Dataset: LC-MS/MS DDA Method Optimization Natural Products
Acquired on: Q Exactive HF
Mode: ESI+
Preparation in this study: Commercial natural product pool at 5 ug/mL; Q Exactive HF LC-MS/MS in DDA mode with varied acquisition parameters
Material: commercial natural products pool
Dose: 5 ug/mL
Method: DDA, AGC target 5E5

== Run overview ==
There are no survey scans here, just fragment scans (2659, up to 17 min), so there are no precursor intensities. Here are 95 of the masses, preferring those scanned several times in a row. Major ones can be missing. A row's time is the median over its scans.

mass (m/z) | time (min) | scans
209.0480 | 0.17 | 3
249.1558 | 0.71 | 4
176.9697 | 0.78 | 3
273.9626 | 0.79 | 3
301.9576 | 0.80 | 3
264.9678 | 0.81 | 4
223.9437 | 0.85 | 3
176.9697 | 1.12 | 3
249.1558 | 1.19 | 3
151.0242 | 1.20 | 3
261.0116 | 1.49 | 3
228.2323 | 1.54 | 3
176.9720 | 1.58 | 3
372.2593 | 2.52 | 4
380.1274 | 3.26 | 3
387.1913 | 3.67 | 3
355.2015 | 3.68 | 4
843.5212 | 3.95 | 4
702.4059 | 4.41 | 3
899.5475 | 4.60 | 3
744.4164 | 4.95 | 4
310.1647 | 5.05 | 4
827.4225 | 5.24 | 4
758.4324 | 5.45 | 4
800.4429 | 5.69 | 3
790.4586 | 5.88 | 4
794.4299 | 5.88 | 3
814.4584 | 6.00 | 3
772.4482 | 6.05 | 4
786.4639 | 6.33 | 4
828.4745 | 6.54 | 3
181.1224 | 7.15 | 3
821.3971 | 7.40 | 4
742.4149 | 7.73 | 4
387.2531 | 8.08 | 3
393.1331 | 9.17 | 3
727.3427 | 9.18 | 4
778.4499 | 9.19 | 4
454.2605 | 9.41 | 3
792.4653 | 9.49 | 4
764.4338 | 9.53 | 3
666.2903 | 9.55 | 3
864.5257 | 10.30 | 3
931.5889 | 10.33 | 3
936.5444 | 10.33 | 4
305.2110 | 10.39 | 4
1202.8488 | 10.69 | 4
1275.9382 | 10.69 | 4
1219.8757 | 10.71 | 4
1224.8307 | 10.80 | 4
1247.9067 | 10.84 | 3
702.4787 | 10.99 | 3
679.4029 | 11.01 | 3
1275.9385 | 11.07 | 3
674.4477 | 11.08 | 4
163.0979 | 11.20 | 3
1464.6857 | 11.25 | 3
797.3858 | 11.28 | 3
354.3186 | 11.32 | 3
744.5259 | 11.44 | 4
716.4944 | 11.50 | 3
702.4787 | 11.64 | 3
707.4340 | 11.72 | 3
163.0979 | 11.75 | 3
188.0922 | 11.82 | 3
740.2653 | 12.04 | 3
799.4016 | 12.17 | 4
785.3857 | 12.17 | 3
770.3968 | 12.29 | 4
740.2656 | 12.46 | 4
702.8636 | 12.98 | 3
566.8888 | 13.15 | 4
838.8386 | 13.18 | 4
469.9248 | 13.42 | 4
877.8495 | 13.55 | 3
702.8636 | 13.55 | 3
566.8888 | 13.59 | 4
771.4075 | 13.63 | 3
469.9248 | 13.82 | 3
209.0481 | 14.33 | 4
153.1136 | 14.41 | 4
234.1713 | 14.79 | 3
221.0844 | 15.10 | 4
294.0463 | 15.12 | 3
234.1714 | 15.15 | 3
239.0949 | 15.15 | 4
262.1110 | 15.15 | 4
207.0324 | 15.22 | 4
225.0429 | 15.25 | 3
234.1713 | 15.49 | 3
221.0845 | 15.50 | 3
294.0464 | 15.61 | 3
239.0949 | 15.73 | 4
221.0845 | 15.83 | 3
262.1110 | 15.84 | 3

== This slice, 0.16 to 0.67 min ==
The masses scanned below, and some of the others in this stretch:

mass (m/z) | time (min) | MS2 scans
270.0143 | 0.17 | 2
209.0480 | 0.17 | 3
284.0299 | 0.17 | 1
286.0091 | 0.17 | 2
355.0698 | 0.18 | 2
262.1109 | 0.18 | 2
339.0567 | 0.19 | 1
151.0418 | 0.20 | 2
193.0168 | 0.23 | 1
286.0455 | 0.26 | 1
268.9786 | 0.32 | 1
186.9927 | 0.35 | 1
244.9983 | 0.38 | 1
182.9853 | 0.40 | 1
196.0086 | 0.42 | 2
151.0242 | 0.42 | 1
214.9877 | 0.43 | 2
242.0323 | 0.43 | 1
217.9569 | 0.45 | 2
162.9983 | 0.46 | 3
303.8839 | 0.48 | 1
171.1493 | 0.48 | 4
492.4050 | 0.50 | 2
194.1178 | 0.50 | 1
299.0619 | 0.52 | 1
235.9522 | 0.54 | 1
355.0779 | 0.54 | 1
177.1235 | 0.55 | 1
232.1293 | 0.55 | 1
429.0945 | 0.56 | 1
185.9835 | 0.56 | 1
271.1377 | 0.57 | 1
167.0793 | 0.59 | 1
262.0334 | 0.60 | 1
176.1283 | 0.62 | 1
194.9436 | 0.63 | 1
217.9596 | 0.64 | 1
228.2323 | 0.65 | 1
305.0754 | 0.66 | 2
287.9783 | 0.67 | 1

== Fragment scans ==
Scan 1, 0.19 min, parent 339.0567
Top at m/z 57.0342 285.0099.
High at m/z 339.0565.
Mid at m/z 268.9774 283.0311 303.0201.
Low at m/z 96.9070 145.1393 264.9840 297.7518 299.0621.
Reads as siloxane background ion.

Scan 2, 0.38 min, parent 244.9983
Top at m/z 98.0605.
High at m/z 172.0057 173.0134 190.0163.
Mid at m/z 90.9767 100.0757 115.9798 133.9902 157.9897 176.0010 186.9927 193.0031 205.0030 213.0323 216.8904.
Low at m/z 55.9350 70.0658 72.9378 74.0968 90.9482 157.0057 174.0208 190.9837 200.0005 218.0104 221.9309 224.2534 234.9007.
Unknown.

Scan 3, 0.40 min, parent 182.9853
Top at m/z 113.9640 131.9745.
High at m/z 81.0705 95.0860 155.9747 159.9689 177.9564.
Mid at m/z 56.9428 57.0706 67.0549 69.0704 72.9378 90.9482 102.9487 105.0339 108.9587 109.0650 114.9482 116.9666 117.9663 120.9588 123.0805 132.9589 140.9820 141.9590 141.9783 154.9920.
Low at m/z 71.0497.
Probably not a sample metabolite as such: iron adduct ion, FeC5H7N2O2+.

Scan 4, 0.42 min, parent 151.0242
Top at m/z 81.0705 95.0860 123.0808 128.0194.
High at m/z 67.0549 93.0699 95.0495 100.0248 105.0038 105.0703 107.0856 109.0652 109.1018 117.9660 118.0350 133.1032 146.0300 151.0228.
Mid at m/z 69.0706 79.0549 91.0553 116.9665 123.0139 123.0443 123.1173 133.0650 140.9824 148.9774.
Unknown.

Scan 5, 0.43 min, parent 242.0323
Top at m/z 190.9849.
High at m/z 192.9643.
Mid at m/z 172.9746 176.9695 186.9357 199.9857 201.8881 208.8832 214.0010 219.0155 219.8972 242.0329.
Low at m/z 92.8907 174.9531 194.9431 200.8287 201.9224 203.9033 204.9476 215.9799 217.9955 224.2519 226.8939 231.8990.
Reads as inorganic or metal-containing ion.

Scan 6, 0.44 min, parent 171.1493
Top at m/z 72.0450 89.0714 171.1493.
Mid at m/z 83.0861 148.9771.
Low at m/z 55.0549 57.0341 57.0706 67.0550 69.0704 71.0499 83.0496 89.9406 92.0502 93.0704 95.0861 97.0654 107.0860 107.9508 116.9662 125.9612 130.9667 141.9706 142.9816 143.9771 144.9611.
Likely formula C9H18N2O ([M+H]+, ion C9H19N2O+).
Peak formulas, by exact mass: 171.1493: C9H19N2O+ (precursor) | 89.0714: C3H9N2O+ (loss of C6H10) | 83.0861: C6H11+ (loss of C3H8N2O) | 72.0450: C3H6NO+ (loss of C6H13N) | 55.0549: C4H7+
Possible structures for C9H18N2O [M+H]+ (probability): 0.14 3-Cyclohexyl-1,1-dimethylurea, CN(C)C(=O)NC1CCCCC1 | 0.86 something else

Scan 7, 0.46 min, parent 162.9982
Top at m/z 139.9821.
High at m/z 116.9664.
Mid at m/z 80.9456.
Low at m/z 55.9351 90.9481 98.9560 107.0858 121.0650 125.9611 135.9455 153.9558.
Reads as inorganic or metal-containing ion.

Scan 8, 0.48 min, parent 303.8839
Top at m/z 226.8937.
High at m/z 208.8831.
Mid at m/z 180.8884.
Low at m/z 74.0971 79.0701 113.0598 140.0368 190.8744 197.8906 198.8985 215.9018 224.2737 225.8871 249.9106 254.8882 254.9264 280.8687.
Reads as inorganic or metal-containing ion.

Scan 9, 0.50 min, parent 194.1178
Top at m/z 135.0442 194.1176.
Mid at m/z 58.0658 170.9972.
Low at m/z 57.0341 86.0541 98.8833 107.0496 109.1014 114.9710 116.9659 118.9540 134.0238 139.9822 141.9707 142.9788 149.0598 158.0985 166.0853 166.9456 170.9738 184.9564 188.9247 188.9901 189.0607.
Likely formula C11H15NO2 ([M+H]+, ion C11H16NO2+). This scan alone may not settle the call.
Peak formulas, by exact mass: 194.1176: C11H16NO2+ (precursor) | 149.0598: C9H9O2+ (loss of C2H7N) | 135.0442: C8H7O2+ (loss of C3H9N) | 107.0496: C7H7O+ (loss of C4H9NO) | 58.0658: C3H8N+

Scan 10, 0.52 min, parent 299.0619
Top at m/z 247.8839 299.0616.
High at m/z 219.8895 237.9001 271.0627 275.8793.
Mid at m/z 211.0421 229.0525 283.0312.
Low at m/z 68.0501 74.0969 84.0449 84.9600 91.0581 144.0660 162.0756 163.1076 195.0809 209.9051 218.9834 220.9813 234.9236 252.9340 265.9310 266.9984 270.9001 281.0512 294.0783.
By mass alone: 163.1076 C6H15N2O3+, 144.0660 C6H10NO3+, 84.0449 C4H6NO+, 74.0969 C4H12N+.

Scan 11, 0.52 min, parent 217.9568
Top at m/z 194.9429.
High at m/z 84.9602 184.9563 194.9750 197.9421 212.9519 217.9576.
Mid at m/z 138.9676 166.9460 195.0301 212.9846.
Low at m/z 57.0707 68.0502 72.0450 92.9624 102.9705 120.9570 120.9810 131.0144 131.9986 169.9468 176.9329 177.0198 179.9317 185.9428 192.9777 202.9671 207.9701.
Reads as inorganic or metal-containing ion.

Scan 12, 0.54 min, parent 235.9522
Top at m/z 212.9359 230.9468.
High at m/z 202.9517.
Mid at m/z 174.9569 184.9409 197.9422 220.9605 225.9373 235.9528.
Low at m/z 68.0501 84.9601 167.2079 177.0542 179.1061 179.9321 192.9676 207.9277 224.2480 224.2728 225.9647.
Reads as inorganic or metal-containing ion.

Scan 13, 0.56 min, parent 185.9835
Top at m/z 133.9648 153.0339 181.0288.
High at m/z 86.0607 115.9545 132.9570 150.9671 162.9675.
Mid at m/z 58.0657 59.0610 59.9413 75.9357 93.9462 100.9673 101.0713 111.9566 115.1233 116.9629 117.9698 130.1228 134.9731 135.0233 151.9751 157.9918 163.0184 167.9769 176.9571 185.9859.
Reads as inorganic or metal-containing ion.

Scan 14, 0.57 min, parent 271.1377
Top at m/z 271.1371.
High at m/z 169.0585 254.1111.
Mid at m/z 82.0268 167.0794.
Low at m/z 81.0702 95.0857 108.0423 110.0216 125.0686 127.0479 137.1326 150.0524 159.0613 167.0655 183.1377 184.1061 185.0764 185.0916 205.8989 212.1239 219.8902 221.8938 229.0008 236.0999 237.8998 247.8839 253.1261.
Likely Negamycin, CN(CC(=O)O)NC(=O)CC(N)CC(O)CN (C9H20N4O4, [M+Na]+).
Peak formulas, by exact mass: 271.1371: C9H20N4NaO4+ (precursor) | 254.1111: C9H17N3NaO4+ (loss of NH3) | 185.0916: C8H13N2O3+ | 184.1061: C6H15N3NaO2+ (loss of C3H5NO2) | 169.0585: C5H10N2NaO3+ | 167.0794: C6H12N2NaO2+ | 150.0524: C6H9NNaO2+ | 127.0479: C3H8N2NaO2+ | 125.0686: C4H10N2NaO+ | 95.0857: C7H11+ | 82.0268: C2H5NNaO+ | 81.0702: C6H9+
Possible structures for C9H20N4O4 [M+Na]+ (probability): 0.74 Negamycin, CN(CC(=O)O)NC(=O)CC(N)CC(O)CN | 0.26 something else

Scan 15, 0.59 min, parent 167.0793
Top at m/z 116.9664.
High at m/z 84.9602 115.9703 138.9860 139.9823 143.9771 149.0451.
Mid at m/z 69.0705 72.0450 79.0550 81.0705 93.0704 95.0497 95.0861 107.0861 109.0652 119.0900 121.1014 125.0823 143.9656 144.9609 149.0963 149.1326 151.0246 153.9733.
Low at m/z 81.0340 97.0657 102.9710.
By mass alone: 125.0823 C5H9N4+.

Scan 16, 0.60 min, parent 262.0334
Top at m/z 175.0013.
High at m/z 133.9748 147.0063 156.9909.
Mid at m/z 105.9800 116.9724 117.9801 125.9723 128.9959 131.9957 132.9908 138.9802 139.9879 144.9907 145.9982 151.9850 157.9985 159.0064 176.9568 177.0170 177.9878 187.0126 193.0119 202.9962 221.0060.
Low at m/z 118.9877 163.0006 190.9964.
Precursor loses C5H7NO3 to 132.9908.

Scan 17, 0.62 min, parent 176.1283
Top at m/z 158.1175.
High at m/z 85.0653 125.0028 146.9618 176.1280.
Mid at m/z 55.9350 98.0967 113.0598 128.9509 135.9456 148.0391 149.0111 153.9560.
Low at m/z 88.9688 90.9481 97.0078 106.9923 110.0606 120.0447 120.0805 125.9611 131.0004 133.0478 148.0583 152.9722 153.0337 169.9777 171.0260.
The ion is C8H18NO3+. This scan alone may not settle the call.

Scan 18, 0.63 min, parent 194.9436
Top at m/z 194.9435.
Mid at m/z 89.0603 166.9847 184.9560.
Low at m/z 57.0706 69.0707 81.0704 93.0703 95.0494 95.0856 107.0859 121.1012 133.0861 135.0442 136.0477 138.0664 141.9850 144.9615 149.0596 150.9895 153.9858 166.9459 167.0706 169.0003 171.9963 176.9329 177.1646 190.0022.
Precursor loses H2O to 176.9329.

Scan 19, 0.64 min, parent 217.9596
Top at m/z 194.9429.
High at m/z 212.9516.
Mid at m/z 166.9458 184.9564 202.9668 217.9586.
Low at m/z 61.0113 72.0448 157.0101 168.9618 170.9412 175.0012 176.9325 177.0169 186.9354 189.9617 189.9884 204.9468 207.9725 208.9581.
Reads as inorganic or metal-containing ion.

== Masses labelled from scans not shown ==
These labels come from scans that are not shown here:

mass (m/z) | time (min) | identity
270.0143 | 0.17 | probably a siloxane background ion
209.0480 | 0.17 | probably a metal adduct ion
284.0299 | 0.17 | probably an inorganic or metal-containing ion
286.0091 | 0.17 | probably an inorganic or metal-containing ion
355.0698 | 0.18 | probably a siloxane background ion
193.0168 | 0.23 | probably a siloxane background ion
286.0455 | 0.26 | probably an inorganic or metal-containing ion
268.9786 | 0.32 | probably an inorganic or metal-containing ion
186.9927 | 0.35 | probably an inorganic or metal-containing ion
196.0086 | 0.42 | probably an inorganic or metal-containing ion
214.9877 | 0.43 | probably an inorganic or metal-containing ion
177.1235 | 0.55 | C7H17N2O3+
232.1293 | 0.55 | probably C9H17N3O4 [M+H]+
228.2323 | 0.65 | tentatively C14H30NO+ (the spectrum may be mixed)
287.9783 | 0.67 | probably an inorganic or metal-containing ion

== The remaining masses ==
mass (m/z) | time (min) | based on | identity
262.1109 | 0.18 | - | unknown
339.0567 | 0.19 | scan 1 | probably a siloxane background ion
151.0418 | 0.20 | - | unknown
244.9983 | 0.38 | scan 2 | unknown
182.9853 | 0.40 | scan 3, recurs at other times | probably an iron adduct ion (perhaps background, or a peak's tail)
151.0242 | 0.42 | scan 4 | unknown
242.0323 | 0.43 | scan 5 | probably an inorganic or metal-containing ion
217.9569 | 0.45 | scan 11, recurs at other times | probably an inorganic or metal-containing ion (perhaps background, or a peak's tail)
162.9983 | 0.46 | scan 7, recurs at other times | probably an inorganic or metal-containing ion (perhaps background, or a peak's tail)
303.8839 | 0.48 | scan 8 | probably an inorganic or metal-containing ion
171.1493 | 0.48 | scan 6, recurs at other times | probably C9H18N2O [M+H]+ (perhaps background, or a peak's tail)
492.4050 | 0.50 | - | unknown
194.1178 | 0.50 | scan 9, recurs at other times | probably C11H15NO2 [M+H]+ (perhaps background, or a peak's tail)
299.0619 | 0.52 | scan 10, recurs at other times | unknown (perhaps background, or a peak's tail)
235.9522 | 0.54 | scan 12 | probably an inorganic or metal-containing ion
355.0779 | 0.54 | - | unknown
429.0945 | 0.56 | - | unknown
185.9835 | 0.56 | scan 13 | probably an inorganic or metal-containing ion
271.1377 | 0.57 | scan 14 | likely Negamycin, C9H20N4O4 [M+Na]+
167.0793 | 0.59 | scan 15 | unknown
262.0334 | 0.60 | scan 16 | unknown
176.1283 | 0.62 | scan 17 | probably C8H18NO3+
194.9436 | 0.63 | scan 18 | unknown
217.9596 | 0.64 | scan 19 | probably an inorganic or metal-containing ion
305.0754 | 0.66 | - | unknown